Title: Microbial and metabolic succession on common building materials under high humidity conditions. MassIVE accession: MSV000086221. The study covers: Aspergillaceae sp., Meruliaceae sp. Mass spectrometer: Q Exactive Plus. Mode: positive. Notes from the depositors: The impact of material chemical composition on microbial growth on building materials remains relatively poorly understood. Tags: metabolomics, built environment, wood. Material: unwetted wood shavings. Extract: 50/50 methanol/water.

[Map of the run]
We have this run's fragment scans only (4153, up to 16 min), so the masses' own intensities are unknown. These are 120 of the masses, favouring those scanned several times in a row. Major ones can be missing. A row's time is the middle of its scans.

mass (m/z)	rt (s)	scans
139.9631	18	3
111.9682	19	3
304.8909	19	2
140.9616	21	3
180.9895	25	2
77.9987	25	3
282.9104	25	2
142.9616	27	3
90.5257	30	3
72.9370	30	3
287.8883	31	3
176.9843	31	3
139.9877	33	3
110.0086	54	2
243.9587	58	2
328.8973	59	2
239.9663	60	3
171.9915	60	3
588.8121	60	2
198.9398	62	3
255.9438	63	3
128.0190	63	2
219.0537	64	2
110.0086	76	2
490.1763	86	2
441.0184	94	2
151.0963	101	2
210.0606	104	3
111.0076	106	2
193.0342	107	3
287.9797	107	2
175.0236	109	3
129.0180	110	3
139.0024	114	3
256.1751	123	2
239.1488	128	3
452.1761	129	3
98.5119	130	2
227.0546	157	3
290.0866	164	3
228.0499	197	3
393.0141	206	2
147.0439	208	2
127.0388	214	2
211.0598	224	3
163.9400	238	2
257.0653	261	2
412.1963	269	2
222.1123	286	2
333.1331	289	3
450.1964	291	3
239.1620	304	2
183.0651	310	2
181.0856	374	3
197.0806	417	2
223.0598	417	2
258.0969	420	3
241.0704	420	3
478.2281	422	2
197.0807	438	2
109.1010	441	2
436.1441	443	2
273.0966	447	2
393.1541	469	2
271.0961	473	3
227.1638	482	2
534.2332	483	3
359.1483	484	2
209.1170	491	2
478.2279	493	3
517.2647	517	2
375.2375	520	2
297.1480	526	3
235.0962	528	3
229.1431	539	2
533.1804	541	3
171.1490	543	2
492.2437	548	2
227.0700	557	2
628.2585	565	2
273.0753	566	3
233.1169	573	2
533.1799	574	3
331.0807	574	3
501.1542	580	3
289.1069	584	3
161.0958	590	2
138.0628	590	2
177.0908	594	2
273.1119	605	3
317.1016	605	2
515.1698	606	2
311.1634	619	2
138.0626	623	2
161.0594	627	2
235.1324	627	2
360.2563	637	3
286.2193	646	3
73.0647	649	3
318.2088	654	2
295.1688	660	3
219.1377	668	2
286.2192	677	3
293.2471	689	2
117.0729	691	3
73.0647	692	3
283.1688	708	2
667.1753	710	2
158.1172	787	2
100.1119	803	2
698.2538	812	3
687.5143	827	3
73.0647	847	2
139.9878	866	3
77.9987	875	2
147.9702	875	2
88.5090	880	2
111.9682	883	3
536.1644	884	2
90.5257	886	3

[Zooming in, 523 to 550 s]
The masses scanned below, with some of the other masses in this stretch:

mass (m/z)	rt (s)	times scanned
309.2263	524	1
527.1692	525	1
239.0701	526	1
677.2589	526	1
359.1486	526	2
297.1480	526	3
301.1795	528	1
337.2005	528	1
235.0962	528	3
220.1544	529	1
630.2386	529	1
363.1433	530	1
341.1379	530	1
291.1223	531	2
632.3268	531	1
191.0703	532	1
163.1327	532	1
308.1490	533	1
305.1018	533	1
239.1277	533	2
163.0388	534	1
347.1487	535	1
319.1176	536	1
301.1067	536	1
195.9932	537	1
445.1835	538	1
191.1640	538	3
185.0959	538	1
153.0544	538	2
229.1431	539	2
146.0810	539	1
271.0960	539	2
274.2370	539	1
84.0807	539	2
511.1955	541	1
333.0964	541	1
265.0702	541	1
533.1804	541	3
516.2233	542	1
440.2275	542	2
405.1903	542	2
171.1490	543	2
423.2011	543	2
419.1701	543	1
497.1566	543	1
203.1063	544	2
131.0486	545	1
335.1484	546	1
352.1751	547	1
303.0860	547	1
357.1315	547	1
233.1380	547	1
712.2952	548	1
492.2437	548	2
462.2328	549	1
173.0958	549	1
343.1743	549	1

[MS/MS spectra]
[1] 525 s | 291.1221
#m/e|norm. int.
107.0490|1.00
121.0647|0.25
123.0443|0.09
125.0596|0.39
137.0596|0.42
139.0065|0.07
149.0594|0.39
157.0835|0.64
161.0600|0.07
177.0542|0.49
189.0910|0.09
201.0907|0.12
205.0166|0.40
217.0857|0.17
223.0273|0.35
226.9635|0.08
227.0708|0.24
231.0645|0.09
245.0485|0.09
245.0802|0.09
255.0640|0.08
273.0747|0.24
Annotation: The ion is C16H19O5+. Confidence 0.90.
Peaks: m/z 245.0802 C14H13O4+; m/z 231.0645 C13H11O4+; m/z 227.0708 C14H11O3+; m/z 217.0857 C13H13O3+; m/z 201.0907 C13H13O2+; m/z 189.0910 C12H13O2+; m/z 177.0542 C10H9O3+; m/z 161.0600 C10H9O2+; m/z 149.0594 C9H9O2+; m/z 137.0596 C8H9O2+; m/z 125.0596 C7H9O2+; m/z 123.0443 C7H7O2+; m/z 121.0647 C8H9O+; m/z 107.0490 C7H7O+

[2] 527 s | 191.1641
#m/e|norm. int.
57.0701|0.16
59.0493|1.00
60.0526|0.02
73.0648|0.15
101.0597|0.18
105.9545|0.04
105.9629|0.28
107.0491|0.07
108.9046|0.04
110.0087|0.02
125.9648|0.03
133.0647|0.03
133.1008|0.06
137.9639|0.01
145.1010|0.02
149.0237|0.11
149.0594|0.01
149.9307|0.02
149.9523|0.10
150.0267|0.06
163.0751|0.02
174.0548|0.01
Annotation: Likely formula C10H22O3 ([M+H]+, ion C10H23O3+). Confidence 0.91.
Possible structures for C10H22O3 [M+H]+ (probability): 1-(1-butoxypropan-2-yloxy)propan-2-ol, CCCCOCC(C)OCC(C)O: 0.20; 2-(2-butoxypropoxy)propan-1-ol, CCCCOC(C)COC(C)CO: 0.04; other: 0.76
Peaks: m/z 101.0597 C5H9O2+; m/z 73.0648 C4H9O+; m/z 59.0493 C3H7O+; m/z 57.0701 C4H9+

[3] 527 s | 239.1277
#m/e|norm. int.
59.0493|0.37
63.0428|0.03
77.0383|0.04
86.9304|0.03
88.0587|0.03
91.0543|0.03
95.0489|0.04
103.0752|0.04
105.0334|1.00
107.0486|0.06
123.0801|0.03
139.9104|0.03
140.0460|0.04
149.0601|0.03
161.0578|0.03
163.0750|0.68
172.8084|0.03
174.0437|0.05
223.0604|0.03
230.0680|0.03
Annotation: Likely formula C13H18O4 ([M+H]+, ion C13H19O4+). Confidence 0.96.
Possible structures for C13H18O4 [M+H]+ (probability): 2-[2-(2-methoxyethoxy)ethoxy]-1-phenylethanone, COCCOCCOCC(=O)c1ccccc1: 0.14; 1-(2-hydroxypropoxy)propan-2-yl benzoate, CC(O)COCC(C)OC(=O)c1ccccc1: 0.09; other: 0.77
Peaks: m/z 163.0750 C10H11O2+; m/z 107.0486 C7H7O+; m/z 105.0334 C7H5O+; m/z 103.0752 C5H11O2+; m/z 95.0489 C6H7O+; m/z 59.0493 C3H7O+

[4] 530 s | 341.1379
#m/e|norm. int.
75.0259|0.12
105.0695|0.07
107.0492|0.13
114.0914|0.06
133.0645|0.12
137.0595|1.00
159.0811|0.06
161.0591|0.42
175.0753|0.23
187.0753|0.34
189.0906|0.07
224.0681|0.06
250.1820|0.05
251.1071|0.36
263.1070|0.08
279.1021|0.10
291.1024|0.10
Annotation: The ion is C20H21O5+. Confidence 1.00.
Peaks: m/z 291.1024 C19H15O3+; m/z 279.1021 C18H15O3+; m/z 263.1070 C18H15O2+; m/z 251.1071 C17H15O2+; m/z 189.0906 C12H13O2+; m/z 187.0753 C12H11O2+; m/z 175.0753 C11H11O2+; m/z 161.0591 C10H9O2+; m/z 159.0811 C11H11O+; m/z 137.0595 C8H9O2+; m/z 133.0645 C9H9O+; m/z 107.0492 C7H7O+; m/z 105.0695 C8H9+

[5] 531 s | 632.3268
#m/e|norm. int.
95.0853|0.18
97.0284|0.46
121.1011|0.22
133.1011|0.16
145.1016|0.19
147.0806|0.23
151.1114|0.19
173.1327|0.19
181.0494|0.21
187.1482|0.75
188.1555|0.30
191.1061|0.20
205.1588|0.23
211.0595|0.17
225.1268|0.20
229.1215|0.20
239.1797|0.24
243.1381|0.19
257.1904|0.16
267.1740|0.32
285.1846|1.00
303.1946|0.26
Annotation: Best ion formula, uncertain: C30H50NO13+. Confidence 0.63.
Peaks: m/z 303.1946 C19H27O3+; m/z 285.1846 C19H25O2+; m/z 267.1740 C19H23O+; m/z 257.1904 C18H25O+; m/z 243.1381 C16H19O2+; m/z 239.1797 C18H23+; m/z 229.1215 C15H17O2+; m/z 225.1268 C16H17O+; m/z 211.0595 C10H11O5+; m/z 205.1588 C14H21O+; m/z 191.1061 C12H15O2+; m/z 188.1555 C14H20+•; m/z 187.1482 C14H19+; m/z 181.0494 C9H9O4+; m/z 173.1327 C13H17+; m/z 151.1114 C10H15O+; m/z 147.0806 C10H11O+; m/z 145.1016 C11H13+; m/z 133.1011 C10H13+; m/z 121.1011 C9H13+; m/z 97.0284 C5H5O2+; m/z 95.0853 C7H11+

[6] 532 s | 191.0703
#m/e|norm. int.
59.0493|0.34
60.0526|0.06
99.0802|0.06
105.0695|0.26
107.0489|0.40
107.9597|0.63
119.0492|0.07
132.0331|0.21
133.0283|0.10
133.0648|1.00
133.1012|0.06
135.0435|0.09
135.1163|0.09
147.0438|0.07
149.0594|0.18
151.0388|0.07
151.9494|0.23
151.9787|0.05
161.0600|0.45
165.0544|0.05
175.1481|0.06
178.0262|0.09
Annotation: The ion is C11H11O3+. Confidence 1.00.
Peaks: m/z 165.0544 C9H9O3+; m/z 161.0600 C10H9O2+; m/z 151.0388 C8H7O3+; m/z 149.0594 C9H9O2+; m/z 147.0438 C9H7O2+; m/z 135.0435 C8H7O2+; m/z 133.0648 C9H9O+; m/z 133.0283 C8H5O2+; m/z 119.0492 C8H7O+; m/z 107.0489 C7H7O+; m/z 105.0695 C8H9+; m/z 59.0493 C3H7O+

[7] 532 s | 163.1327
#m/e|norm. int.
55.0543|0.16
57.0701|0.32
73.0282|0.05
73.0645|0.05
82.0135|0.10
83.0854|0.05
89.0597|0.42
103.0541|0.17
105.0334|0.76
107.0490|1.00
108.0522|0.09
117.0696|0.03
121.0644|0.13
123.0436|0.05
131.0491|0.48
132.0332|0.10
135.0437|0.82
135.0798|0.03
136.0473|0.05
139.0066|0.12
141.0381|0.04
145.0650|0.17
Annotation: Likely formula C8H18O3 ([M+H]+, ion C8H19O3+). Much of the strong signal is not assigned to this ion.

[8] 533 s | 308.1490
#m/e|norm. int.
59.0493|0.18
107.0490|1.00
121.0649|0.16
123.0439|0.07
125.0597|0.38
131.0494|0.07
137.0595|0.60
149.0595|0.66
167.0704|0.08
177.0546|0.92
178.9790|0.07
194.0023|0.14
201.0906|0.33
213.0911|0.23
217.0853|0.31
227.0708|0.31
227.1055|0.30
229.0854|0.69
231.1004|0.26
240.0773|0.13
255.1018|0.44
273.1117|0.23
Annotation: Likely formula C16H18O5 ([M+NH4]+, ion C16H22NO5+). Confidence 0.99.
Peaks: m/z 273.1117 C16H17O4+; m/z 255.1018 C16H15O3+; m/z 240.0773 C15H12O3+•; m/z 231.1004 C14H15O3+; m/z 229.0854 C14H13O3+; m/z 227.1055 C15H15O2+; m/z 227.0708 C14H11O3+; m/z 217.0853 C13H13O3+; m/z 213.0911 C14H13O2+; m/z 201.0906 C13H13O2+; m/z 177.0546 C10H9O3+; m/z 167.0704 C9H11O3+; m/z 149.0595 C9H9O2+; m/z 137.0595 C8H9O2+; m/z 131.0494 C9H7O+; m/z 125.0597 C7H9O2+; m/z 123.0439 C7H7O2+; m/z 121.0649 C8H9O+; m/z 107.0490 C7H7O+; m/z 59.0493 C3H7O+

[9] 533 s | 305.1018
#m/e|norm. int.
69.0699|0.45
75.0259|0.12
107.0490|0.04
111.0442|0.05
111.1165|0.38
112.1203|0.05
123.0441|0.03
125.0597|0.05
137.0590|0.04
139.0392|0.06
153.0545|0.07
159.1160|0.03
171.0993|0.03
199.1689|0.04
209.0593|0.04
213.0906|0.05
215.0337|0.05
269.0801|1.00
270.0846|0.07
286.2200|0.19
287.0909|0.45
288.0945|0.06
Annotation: Likely formula C16H16O6 ([M+H]+, ion C16H17O6+). Confidence 0.79.
Peaks: m/z 287.0909 C16H15O5+; m/z 269.0801 C16H13O4+; m/z 215.0337 C12H7O4+; m/z 213.0906 C14H13O2+; m/z 209.0593 C14H9O2+; m/z 153.0545 C8H9O3+; m/z 139.0392 C7H7O3+; m/z 125.0597 C7H9O2+; m/z 111.0442 C6H7O2+; m/z 107.0490 C7H7O+; m/z 69.0699 C5H9+

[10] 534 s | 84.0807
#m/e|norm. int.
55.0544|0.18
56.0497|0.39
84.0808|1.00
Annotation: The ion is C5H10N+. Confidence 1.00.
Peaks: m/z 84.0808 precursor; m/z 56.0497 C3H6N+; m/z 55.0544 C4H7+

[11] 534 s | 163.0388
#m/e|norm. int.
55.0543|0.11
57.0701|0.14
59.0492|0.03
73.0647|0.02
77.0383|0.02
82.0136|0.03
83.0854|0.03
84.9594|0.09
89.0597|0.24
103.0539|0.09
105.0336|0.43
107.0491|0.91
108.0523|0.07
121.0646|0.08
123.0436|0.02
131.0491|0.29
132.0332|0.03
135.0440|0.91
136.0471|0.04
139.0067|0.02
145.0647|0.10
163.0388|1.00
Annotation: The ion is C9H7O3+. Confidence 1.00.
Peaks: m/z 163.0388 precursor; m/z 135.0440 C8H7O2+; m/z 107.0491 C7H7O+; m/z 105.0336 C7H5O+

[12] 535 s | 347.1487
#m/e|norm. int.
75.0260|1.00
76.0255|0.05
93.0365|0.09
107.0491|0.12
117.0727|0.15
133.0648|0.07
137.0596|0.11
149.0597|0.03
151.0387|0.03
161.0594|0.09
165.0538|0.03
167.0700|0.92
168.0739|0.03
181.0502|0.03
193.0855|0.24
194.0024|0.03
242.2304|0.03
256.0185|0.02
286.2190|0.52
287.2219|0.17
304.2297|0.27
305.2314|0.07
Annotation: Likely formula C19H22O6 ([M+H]+, ion C19H23O6+). Much of the strong signal is not assigned to this ion.

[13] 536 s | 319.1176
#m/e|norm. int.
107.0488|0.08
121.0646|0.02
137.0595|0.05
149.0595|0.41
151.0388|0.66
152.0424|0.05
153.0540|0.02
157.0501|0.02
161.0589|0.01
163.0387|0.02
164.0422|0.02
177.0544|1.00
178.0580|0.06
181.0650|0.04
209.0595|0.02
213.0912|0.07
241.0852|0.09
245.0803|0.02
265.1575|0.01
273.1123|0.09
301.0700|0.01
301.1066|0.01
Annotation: Likely formula C17H18O6 ([M+H]+, ion C17H19O6+). Confidence 0.99.
Possible structures for C17H18O6 [M+H]+ (probability): COc1cc(C(=O)C(CO)c2ccc(O)c(OC)c2)ccc1O: 0.41; Erone, COc1cc(C(=O)C(CO)Oc2ccccc2OC)ccc1O: 0.18; COc1ccc(C(=O)C(O)Cc2ccc(O)c(OC)c2)c(O)c1: 0.07; COc1ccc(O)c(C(=O)C(CO)c2ccc(OC)c(O)c2)c1: 0.04; other: 0.30
Peaks: m/z 273.1123 C16H17O4+; m/z 241.0852 C15H13O3+; m/z 213.0912 C14H13O2+; m/z 181.0650 C13H9O+; m/z 177.0544 C10H9O3+; m/z 151.0388 C8H7O3+; m/z 149.0595 C9H9O2+; m/z 137.0595 C8H9O2+; m/z 107.0488 C7H7O+

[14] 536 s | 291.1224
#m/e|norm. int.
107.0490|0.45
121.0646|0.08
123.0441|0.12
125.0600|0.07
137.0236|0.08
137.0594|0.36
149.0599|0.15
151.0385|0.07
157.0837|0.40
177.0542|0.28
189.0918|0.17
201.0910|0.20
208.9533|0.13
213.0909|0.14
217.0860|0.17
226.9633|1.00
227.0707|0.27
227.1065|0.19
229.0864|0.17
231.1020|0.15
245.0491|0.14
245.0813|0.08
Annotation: Comes out with scan 8, and together they fit one molecule, C16H18O5, as [M+NH4]+ there and [M+H]+ here. The ion is then C16H19O5+.
Peaks: m/z 245.0813 C14H13O4+; m/z 231.1020 C14H15O3+; m/z 229.0864 C14H13O3+; m/z 227.1065 C15H15O2+; m/z 227.0707 C14H11O3+; m/z 217.0860 C13H13O3+; m/z 213.0909 C14H13O2+; m/z 201.0910 C13H13O2+; m/z 177.0542 C10H9O3+; m/z 151.0385 C8H7O3+; m/z 149.0599 C9H9O2+; m/z 137.0594 C8H9O2+; m/z 137.0236 C7H5O3+; m/z 125.0600 C7H9O2+; m/z 123.0441 C7H7O2+; m/z 121.0646 C8H9O+; m/z 107.0490 C7H7O+

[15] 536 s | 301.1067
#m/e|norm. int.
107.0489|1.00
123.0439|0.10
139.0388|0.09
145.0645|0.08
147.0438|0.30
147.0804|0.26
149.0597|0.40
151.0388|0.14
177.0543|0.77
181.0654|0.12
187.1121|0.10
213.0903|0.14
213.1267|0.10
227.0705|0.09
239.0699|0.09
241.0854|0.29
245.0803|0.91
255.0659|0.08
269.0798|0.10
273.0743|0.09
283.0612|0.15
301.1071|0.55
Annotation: The ion is C17H17O5+. Confidence 0.99.
Peaks: m/z 301.1071 precursor; m/z 273.0743 C15H13O5+; m/z 269.0798 C16H13O4+; m/z 255.0659 C15H11O4+; m/z 245.0803 C14H13O4+; m/z 241.0854 C15H13O3+; m/z 239.0699 C15H11O3+; m/z 227.0705 C14H11O3+; m/z 213.1267 C15H17O+; m/z 213.0903 C14H13O2+; m/z 187.1121 C13H15O+; m/z 181.0654 C13H9O+; m/z 177.0543 C10H9O3+; m/z 151.0388 C8H7O3+; m/z 149.0597 C9H9O2+; m/z 147.0804 C10H11O+; m/z 147.0438 C9H7O2+; m/z 145.0645 C10H9O+; m/z 139.0388 C7H7O3+; m/z 123.0439 C7H7O2+; m/z 107.0489 C7H7O+

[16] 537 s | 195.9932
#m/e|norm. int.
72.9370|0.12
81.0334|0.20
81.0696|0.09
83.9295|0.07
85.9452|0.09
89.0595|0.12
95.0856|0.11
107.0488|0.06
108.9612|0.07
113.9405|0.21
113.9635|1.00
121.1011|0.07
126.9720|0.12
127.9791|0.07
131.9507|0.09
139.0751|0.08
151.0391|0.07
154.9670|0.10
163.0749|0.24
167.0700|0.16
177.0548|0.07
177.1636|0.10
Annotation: Likely inorganic or metal-containing ion. A better scan would help confirm this. Confidence 0.78.

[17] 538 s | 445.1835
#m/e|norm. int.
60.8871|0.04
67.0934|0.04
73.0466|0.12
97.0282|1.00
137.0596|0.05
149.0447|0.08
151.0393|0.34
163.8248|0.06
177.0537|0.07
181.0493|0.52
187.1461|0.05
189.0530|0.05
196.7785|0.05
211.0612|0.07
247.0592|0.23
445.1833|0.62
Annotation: Best ion formula, uncertain: C22H30NaO8+. A better scan would help confirm this. Confidence 0.79.
Peaks: m/z 445.1833 precursor; m/z 247.0592 C13H11O5+; m/z 181.0493 C9H9O4+; m/z 177.0537 C10H9O3+; m/z 151.0393 C8H7O3+; m/z 149.0447 C5H9O5+; m/z 137.0596 C8H9O2+; m/z 97.0282 C5H5O2+

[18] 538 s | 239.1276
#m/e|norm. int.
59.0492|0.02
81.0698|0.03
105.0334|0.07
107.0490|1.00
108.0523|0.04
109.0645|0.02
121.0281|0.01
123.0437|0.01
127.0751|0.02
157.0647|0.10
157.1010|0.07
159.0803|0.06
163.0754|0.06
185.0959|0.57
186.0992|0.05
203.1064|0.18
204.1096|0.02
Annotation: Likely formula C13H18O4 ([M+H]+, ion C13H19O4+). Confidence 0.97.
Peaks: m/z 203.1064 C13H15O2+; m/z 185.0959 C13H13O+; m/z 163.0754 C10H11O2+; m/z 159.0803 C11H11O+; m/z 157.1010 C12H13+; m/z 157.0647 C11H9O+; m/z 107.0490 C7H7O+; m/z 105.0334 C7H5O+

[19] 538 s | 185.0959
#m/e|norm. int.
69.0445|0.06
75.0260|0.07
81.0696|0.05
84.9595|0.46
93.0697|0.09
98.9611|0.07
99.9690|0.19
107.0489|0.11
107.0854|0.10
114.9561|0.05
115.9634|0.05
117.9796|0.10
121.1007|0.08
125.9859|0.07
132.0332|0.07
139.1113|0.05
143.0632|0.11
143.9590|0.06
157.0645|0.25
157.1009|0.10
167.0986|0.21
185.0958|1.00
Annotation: Best ion formula, uncertain: C13H13O+.

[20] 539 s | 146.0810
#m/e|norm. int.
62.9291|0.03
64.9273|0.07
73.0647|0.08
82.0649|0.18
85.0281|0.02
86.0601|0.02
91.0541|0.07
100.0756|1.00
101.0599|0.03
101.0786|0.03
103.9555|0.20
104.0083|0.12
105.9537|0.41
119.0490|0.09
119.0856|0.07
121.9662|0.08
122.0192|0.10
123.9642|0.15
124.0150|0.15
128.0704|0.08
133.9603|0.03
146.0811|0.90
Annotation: Likely formula C6H11NO3 ([M+H]+, ion C6H12NO3+). Confidence 0.97.
Possible structures for C6H11NO3 [M+H]+ (probability): CN1CC(O)CC1C(=O)O: 0.06; O=C(O)C1CCC(O)CN1: 0.06; O=C(O)C1CC(O)CCN1: 0.03; other: 0.85
Peaks: m/z 146.0811 precursor; m/z 128.0704 C6H10NO2+; m/z 100.0756 C5H10NO+; m/z 82.0649 C5H8N+; m/z 73.0647 C4H9O+

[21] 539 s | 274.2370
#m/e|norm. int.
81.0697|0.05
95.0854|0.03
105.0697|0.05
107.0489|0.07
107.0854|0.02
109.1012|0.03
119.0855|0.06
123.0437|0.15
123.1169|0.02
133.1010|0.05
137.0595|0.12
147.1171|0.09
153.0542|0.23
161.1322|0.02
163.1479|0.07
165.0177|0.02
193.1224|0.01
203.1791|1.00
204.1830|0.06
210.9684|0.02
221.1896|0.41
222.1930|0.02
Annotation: Likely formula C15H28O3 ([M+NH4]+, ion C15H32NO3+). Confidence 0.90.
Peaks: m/z 221.1896 C15H25O+; m/z 203.1791 C15H23+; m/z 163.1479 C12H19+; m/z 147.1171 C11H15+; m/z 133.1010 C10H13+; m/z 119.0855 C9H11+; m/z 107.0489 C7H7O+; m/z 105.0697 C8H9+; m/z 81.0697 C6H9+

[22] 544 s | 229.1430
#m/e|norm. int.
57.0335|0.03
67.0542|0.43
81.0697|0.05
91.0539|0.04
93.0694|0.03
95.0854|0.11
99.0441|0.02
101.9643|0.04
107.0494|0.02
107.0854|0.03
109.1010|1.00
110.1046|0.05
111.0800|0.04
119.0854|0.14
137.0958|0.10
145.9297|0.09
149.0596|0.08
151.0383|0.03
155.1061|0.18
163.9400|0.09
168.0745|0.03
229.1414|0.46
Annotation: Likely formula C12H20O4 ([M+H]+, ion C12H21O4+). Confidence 0.92.
Peaks: m/z 229.1414 precursor; m/z 155.1061 C9H15O2+; m/z 149.0596 C9H9O2+; m/z 137.0958 C9H13O+; m/z 119.0854 C9H11+; m/z 109.1010 C8H13+; m/z 95.0854 C7H11+; m/z 91.0539 C7H7+; m/z 81.0697 C6H9+; m/z 67.0542 C5H7+

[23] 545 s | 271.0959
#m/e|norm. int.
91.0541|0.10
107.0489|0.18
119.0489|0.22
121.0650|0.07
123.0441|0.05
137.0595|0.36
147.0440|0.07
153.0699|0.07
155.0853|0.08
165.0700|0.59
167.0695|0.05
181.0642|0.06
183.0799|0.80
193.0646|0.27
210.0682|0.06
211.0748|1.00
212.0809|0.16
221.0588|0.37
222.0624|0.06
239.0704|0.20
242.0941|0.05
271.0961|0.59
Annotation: The ion is C16H15O4+. Confidence 1.00.
Peaks: m/z 271.0961 precursor; m/z 239.0704 C15H11O3+; m/z 221.0588 C15H9O2+; m/z 211.0748 C14H11O2+; m/z 193.0646 C14H9O+; m/z 183.0799 C13H11O+; m/z 181.0642 C13H9O+; m/z 167.0695 C9H11O3+; m/z 165.0700 C13H9+; m/z 155.0853 C12H11+; m/z 153.0699 C12H9+; m/z 147.0440 C9H7O2+; m/z 137.0595 C8H9O2+; m/z 123.0441 C7H7O2+; m/z 121.0650 C8H9O+; m/z 119.0489 C8H7O+; m/z 107.0489 C7H7O+; m/z 91.0541 C7H7+

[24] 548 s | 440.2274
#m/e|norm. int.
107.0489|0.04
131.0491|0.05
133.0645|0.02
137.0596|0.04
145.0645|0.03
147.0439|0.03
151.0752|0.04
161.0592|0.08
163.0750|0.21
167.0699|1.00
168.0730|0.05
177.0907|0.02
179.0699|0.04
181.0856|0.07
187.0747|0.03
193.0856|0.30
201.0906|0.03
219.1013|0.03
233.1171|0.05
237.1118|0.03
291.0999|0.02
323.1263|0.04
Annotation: [M+NH4]+ of C22H30O8; best candidate, uncertain: 5,5'-Dimethoxysecoisolariciresinol, COc1cc(CC(CO)C(CO)Cc2cc(OC)c(O)c(OC)c2)cc(OC)c1O. Confidence 0.54.
Possible structures for C22H30O8 [M+NH4]+ (probability): 5,5'-Dimethoxysecoisolariciresinol, COc1cc(CC(CO)C(CO)Cc2cc(OC)c(O)c(OC)c2)cc(OC)c1O: 0.54; other: 0.46
Peaks: m/z 233.1171 C14H17O3+; m/z 193.0856 C11H13O3+; m/z 181.0856 C10H13O3+; m/z 167.0699 C9H11O3+; m/z 163.0750 C10H11O2+; m/z 161.0592 C10H9O2+; m/z 137.0596 C8H9O2+; m/z 131.0491 C9H7O+; m/z 107.0489 C7H7O+

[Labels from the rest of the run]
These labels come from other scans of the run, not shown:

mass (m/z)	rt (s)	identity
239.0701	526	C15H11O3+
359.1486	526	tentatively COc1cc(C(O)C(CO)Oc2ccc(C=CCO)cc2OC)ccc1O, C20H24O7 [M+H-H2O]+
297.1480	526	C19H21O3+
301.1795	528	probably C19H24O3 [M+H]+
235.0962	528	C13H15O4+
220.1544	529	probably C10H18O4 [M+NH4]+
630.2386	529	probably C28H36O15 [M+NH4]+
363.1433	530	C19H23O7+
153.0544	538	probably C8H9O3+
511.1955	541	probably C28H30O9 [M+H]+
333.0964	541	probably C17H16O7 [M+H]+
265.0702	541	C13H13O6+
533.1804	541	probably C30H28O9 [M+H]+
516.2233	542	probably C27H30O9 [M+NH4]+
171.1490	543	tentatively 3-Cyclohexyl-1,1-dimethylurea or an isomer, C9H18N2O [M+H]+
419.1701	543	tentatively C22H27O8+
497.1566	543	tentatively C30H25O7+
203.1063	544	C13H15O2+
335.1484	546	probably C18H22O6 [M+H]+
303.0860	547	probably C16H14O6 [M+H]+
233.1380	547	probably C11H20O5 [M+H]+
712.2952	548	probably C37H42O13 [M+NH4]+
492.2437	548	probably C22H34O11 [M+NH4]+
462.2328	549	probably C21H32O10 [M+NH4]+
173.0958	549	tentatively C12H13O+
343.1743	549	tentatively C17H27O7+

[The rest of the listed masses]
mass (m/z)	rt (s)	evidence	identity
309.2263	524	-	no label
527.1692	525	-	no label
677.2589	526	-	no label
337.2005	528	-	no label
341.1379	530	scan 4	C20H21O5+
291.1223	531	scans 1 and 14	probably C16H18O5 [M+H]+
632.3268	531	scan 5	tentatively C30H50NO13+
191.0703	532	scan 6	C11H11O3+
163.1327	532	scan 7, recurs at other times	probably C8H18O3 [M+H]+ (the spectrum may be mixed) (perhaps background, or a peak's tail)
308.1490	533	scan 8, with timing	probably [M+NH4]+ of the molecule that gives 291.1223 (C16H18O5)
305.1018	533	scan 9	probably C16H16O6 [M+H]+
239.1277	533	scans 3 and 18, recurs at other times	probably C13H18O4 [M+H]+ (perhaps background, or a peak's tail)
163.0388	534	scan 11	C9H7O3+
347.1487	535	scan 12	probably C19H22O6 [M+H]+ (the spectrum may be mixed)
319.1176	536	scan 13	probably C17H18O6 [M+H]+
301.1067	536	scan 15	C17H17O5+
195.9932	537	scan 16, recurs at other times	probably an inorganic or metal-containing ion (perhaps background, or a peak's tail)
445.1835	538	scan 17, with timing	probably [M+Na]+ of the molecule that gives 440.2275 (tentatively 5,5'-Dimethoxysecoisolariciresinol)
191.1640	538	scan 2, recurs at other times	probably C10H22O3 [M+H]+ (perhaps background, or a peak's tail)
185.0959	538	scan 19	tentatively C13H13O+
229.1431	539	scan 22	probably C12H20O4 [M+H]+
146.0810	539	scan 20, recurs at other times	probably C6H11NO3 [M+H]+ (perhaps background, or a peak's tail)
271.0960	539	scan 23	C16H15O4+
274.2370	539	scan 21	probably C15H28O3 [M+NH4]+
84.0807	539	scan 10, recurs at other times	C5H10N+ (perhaps background, or a peak's tail)
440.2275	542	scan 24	tentatively 5,5'-Dimethoxysecoisolariciresinol, C22H30O8 [M+NH4]+
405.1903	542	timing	probably [M+H-H2O]+ of the molecule that gives 440.2275 (tentatively 5,5'-Dimethoxysecoisolariciresinol)
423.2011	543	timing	probably [M+H]+ of the molecule that gives 440.2275 (tentatively 5,5'-Dimethoxysecoisolariciresinol)
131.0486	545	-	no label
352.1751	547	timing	probably [M+NH4]+ of the molecule that gives 335.1484 (C18H22O6)
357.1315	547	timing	probably [M+Na]+ of the molecule that gives 335.1484 (C18H22O6)

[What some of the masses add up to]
- At 531 s, 2 masses probably come from one molecule, C16H18O5: 291.1223 [M+H]+ and 308.1490 [M+NH4]+.
- At 542 s, 4 masses probably come from one molecule, tentatively 5,5'-Dimethoxysecoisolariciresinol (C22H30O8): 440.2275 [M+NH4]+, 423.2011 [M+H]+, 445.1835 [M+Na]+ and 405.1903 [M+H-H2O]+.
- At 546 s, 3 masses probably come from one molecule, C18H22O6: 335.1484 [M+H]+, 357.1315 [M+Na]+ and 352.1751 [M+NH4]+.